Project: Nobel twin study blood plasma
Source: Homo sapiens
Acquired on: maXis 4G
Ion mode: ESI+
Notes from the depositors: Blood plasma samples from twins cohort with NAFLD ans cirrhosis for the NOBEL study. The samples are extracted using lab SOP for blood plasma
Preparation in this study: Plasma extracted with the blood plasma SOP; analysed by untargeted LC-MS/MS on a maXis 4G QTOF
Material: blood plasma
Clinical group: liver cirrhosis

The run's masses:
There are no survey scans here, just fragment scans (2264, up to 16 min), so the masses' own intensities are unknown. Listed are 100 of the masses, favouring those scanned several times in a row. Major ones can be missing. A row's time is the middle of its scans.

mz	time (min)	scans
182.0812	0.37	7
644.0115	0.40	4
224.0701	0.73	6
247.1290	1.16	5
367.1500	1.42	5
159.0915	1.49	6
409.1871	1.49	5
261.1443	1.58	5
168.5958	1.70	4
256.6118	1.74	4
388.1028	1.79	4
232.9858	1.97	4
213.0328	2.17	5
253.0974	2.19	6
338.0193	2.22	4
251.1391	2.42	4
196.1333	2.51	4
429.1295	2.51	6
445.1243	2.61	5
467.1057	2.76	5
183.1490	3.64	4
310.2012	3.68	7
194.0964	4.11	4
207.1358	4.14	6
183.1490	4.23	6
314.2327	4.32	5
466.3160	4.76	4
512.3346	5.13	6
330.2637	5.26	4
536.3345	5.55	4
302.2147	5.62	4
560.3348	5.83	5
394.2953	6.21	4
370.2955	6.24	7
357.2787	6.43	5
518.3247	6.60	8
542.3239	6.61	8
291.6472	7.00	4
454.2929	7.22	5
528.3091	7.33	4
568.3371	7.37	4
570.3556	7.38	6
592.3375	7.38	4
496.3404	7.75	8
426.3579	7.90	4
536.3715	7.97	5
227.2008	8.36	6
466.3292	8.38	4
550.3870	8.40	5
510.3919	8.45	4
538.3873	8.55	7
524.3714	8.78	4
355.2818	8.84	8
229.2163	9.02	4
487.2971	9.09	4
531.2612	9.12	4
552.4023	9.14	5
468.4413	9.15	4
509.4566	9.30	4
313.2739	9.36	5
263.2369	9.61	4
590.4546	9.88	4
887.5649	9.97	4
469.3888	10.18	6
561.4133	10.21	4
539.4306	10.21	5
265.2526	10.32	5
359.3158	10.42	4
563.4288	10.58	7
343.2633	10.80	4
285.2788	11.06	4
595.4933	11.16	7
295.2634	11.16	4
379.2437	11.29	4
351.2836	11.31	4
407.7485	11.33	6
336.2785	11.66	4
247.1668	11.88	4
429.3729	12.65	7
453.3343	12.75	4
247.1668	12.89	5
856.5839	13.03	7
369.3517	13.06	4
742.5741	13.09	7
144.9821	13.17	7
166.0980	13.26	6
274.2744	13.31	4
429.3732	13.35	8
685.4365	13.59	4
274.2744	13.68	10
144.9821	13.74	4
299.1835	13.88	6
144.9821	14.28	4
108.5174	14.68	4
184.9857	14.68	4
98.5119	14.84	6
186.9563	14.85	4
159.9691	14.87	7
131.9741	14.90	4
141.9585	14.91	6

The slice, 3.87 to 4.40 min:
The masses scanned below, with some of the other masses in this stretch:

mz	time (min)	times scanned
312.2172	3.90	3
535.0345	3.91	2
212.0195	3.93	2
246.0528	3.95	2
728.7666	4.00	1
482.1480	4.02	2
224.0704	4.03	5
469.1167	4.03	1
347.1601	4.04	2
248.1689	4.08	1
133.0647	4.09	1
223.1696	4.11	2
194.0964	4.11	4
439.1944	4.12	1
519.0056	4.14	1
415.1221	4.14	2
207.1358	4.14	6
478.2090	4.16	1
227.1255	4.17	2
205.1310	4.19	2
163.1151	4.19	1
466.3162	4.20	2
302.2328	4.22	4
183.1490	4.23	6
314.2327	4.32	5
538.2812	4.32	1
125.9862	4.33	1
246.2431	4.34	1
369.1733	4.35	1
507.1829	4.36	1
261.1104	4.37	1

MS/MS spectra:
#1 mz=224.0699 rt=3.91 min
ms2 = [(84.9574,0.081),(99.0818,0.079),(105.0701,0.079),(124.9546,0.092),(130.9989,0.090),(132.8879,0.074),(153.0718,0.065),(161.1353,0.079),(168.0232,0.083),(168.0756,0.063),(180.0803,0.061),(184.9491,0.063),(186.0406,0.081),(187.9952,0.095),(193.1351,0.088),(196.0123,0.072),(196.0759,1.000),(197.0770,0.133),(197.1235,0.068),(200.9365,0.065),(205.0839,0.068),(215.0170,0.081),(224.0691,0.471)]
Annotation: Likely formula C14H9NO2 ([M+H]+, ion C14H10NO2+). This scan alone may not settle the call.
Chance of each structure for C14H9NO2 [M+H]+:
- 2-Aminoanthraquinone, Nc1ccc2c(c1)C(=O)c1ccccc1C2=O, p=0.18
- 1-Phenylisatin, O=C1C(=O)N(c2ccccc2)c2ccccc21, p=0.03
- other, p=0.79

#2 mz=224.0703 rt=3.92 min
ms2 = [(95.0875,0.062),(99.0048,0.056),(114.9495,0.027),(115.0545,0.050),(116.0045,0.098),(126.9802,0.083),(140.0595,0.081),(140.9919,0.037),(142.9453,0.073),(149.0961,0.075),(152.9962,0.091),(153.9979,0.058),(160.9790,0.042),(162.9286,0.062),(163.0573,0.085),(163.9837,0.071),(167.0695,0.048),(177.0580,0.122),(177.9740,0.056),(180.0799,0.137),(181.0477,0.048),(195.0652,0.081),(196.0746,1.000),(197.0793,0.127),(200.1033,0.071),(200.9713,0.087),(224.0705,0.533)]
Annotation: Ion formula probably C14H10NO2+.

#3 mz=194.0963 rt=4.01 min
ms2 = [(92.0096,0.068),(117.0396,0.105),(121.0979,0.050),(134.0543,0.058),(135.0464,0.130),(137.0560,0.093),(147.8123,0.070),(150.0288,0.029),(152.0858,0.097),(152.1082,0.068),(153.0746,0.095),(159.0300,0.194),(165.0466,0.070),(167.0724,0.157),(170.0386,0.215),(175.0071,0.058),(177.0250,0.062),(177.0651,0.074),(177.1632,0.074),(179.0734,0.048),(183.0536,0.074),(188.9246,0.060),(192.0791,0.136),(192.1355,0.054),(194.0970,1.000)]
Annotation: Ion formula probably C14H12N+. This scan alone may not settle the call.

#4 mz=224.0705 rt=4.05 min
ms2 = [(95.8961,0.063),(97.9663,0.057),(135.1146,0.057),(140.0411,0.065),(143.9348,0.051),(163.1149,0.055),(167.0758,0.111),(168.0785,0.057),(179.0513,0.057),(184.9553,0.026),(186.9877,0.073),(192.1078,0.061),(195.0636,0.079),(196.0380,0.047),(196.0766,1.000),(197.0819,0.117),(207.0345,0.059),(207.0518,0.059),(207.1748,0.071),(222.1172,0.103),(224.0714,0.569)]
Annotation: Composition C14H10NO2+; not identified further.

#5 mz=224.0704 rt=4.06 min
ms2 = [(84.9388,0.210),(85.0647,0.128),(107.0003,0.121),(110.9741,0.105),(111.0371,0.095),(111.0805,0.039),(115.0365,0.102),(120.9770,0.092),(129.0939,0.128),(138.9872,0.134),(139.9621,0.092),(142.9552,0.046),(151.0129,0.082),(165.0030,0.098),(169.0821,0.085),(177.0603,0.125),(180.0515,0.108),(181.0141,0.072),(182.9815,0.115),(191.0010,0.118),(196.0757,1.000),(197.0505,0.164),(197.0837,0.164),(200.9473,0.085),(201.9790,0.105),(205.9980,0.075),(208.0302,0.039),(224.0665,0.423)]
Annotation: Likely formula C14H9NO2 ([M+H]+, ion C14H10NO2+).

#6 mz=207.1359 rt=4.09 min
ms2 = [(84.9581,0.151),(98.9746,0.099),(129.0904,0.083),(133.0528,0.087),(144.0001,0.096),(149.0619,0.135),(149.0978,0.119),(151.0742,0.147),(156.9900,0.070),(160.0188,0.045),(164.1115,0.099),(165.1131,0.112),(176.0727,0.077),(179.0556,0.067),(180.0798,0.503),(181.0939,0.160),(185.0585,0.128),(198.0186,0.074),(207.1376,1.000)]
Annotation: Neutral losses: C4H8 to 151.0742. By mass alone: 165.1131 C8H13N4+.

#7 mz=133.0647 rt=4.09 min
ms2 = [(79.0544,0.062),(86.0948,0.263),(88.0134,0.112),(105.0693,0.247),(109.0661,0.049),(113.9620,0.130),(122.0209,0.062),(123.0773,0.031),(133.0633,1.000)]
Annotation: Neutral losses: CO to 105.0693. By mass alone: 105.0693 C8H9+, 79.0544 C6H7+.

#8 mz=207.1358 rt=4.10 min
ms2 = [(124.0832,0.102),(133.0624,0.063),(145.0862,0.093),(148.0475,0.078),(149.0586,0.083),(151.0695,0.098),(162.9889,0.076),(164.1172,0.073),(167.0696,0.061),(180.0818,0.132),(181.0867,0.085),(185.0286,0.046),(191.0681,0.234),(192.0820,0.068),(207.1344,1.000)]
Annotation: By mass alone: 164.1172 C9H14N3+, 145.0862 C7H13O3+.

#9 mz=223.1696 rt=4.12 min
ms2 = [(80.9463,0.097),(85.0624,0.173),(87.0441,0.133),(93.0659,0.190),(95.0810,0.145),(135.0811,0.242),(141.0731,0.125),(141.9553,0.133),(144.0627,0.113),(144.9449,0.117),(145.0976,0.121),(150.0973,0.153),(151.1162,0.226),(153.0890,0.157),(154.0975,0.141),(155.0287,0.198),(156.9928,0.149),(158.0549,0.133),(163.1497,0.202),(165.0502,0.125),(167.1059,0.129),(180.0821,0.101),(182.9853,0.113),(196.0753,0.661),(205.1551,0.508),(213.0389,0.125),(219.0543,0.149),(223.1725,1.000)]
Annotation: Neutral losses: C4H8 to 167.1059. By mass alone: 87.0441 C4H7O2+.

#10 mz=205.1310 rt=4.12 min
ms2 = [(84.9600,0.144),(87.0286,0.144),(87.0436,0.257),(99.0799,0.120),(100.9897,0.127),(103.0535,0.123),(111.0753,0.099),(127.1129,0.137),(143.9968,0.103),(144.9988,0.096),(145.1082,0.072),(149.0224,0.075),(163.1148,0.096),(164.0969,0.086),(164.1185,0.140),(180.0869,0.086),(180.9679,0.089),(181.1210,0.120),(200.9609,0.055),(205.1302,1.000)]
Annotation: By mass alone: 145.1082 C5H13N4O+, 103.0535 C8H7+.

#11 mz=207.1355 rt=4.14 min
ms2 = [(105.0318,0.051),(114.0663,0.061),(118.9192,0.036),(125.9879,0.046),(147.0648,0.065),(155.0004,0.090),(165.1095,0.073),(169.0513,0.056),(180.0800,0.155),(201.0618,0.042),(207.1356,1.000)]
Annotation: Ion formula probably C11H20NaO2+. Another ion of the same compound would help confirm this.

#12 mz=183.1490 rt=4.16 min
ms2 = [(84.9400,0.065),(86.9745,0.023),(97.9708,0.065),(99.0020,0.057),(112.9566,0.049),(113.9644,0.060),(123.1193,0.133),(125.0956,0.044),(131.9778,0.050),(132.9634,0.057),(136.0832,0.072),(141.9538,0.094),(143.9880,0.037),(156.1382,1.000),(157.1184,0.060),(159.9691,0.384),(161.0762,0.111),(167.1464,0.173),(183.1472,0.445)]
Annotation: Likely formula C10H18N2O ([M+H]+, ion C10H19N2O+). This scan alone may not settle the call.

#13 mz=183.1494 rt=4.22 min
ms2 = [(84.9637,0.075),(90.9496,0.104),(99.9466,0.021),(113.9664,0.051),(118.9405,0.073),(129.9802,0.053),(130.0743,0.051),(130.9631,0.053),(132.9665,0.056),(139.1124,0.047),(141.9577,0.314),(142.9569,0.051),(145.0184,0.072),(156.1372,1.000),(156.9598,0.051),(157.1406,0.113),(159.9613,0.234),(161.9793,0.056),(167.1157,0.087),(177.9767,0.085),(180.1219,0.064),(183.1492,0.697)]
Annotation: Likely formula C10H18N2O ([M+H]+, ion C10H19N2O+). This scan alone may not settle the call.

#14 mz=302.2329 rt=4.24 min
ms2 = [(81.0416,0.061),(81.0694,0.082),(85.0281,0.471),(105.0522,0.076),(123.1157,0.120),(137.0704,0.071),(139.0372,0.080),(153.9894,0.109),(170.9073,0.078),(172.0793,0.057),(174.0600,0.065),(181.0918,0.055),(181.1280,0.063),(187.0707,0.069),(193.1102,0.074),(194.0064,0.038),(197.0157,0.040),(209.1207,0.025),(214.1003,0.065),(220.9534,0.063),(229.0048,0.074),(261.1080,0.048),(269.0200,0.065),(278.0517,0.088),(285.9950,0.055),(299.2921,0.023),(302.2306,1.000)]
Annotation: Ion formula probably C16H32NO4+.

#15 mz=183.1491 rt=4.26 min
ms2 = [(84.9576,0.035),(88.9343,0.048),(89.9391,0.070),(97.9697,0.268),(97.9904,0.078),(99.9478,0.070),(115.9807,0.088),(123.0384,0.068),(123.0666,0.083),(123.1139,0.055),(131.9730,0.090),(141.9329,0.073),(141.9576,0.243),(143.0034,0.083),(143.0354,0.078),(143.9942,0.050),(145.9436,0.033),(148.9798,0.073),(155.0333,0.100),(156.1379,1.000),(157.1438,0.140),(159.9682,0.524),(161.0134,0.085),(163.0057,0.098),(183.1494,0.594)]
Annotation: Likely formula C10H18N2O ([M+H]+, ion C10H19N2O+).

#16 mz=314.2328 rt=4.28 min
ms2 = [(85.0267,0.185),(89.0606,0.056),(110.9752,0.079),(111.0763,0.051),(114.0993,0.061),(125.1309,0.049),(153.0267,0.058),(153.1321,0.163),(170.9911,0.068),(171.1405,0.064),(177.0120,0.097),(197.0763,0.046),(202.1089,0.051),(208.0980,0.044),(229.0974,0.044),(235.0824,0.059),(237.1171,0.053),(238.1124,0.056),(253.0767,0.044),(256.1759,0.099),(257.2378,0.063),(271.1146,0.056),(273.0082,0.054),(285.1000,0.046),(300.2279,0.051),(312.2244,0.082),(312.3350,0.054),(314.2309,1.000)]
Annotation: Composition C17H32NO4+; not identified further. This scan alone may not settle the call.

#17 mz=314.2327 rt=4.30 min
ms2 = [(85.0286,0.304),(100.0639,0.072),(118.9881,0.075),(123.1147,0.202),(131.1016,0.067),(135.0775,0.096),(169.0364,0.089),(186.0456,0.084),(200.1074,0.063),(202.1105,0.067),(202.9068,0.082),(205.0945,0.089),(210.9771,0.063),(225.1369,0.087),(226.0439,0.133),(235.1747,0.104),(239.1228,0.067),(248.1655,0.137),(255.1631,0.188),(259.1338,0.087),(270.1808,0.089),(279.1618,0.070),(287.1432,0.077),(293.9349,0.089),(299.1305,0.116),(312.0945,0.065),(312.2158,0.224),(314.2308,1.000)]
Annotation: Ion formula probably C17H32NO4+.

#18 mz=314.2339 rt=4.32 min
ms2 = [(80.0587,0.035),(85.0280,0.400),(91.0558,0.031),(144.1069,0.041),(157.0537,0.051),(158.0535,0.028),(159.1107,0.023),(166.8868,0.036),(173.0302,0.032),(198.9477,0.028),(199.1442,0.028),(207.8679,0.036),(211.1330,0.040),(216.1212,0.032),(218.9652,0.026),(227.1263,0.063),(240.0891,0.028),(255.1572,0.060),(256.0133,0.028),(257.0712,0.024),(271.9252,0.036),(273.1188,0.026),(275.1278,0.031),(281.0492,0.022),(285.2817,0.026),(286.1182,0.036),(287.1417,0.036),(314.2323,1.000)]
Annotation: Composition C17H32NO4+; not identified further. This scan alone may not settle the call.

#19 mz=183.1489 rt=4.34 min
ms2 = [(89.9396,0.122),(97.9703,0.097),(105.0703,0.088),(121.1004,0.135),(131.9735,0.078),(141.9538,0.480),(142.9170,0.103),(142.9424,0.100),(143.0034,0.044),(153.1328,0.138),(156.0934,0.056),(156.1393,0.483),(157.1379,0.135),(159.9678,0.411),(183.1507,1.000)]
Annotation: By mass alone: 121.1004 C9H13+.

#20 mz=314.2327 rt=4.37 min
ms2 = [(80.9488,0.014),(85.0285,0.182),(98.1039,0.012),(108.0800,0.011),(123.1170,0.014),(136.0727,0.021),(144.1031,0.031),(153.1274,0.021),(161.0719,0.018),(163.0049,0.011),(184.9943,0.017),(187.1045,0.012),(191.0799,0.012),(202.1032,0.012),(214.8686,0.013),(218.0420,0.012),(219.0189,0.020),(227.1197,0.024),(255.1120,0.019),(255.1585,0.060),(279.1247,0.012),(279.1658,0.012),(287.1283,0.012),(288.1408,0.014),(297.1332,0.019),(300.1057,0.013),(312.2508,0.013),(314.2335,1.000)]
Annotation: CAR 10:1, C17H31NO4, [M+H]+; acylcarnitine by its class-specific fragments. The chain is known only by its carbons and double bonds.

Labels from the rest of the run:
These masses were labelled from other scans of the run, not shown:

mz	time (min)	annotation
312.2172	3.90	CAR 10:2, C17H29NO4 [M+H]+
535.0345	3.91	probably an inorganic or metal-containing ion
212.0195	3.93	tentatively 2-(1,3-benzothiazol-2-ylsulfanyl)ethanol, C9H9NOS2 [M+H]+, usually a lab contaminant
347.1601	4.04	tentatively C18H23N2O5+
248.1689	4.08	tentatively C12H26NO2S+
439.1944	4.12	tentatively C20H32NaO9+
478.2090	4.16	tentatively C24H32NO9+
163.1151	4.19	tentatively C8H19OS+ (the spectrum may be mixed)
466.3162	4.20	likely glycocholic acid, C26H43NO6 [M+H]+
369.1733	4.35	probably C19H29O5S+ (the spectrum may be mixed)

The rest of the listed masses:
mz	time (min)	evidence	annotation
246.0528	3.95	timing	probably [M+Na]+ of the molecule that gives 224.0704 (C14H9NO2)
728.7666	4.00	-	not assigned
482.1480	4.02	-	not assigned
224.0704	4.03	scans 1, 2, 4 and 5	probably C14H9NO2 [M+H]+
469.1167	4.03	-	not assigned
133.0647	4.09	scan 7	not assigned
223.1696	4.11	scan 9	not assigned
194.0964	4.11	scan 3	tentatively C14H12N+
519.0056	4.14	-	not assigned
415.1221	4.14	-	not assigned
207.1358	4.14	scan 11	tentatively C11H20NaO2+
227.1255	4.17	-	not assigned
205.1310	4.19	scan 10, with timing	probably [M+Na]+ of the molecule that gives 183.1490 (C10H18N2O)
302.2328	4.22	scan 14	tentatively C16H32NO4+
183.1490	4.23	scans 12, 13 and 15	probably C10H18N2O [M+H]+
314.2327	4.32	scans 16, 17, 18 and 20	CAR 10:1, C17H31NO4 [M+H]+
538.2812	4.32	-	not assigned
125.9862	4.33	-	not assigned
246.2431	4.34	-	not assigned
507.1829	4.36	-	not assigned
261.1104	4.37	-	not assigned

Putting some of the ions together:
- At 4.03 min, 2 masses probably come from one molecule, C14H9NO2: 224.0704 [M+H]+ and 246.0528 [M+Na]+.
- At 4.23 min, 2 masses probably come from one molecule, C10H18N2O: 183.1490 [M+H]+ and 205.1310 [M+Na]+.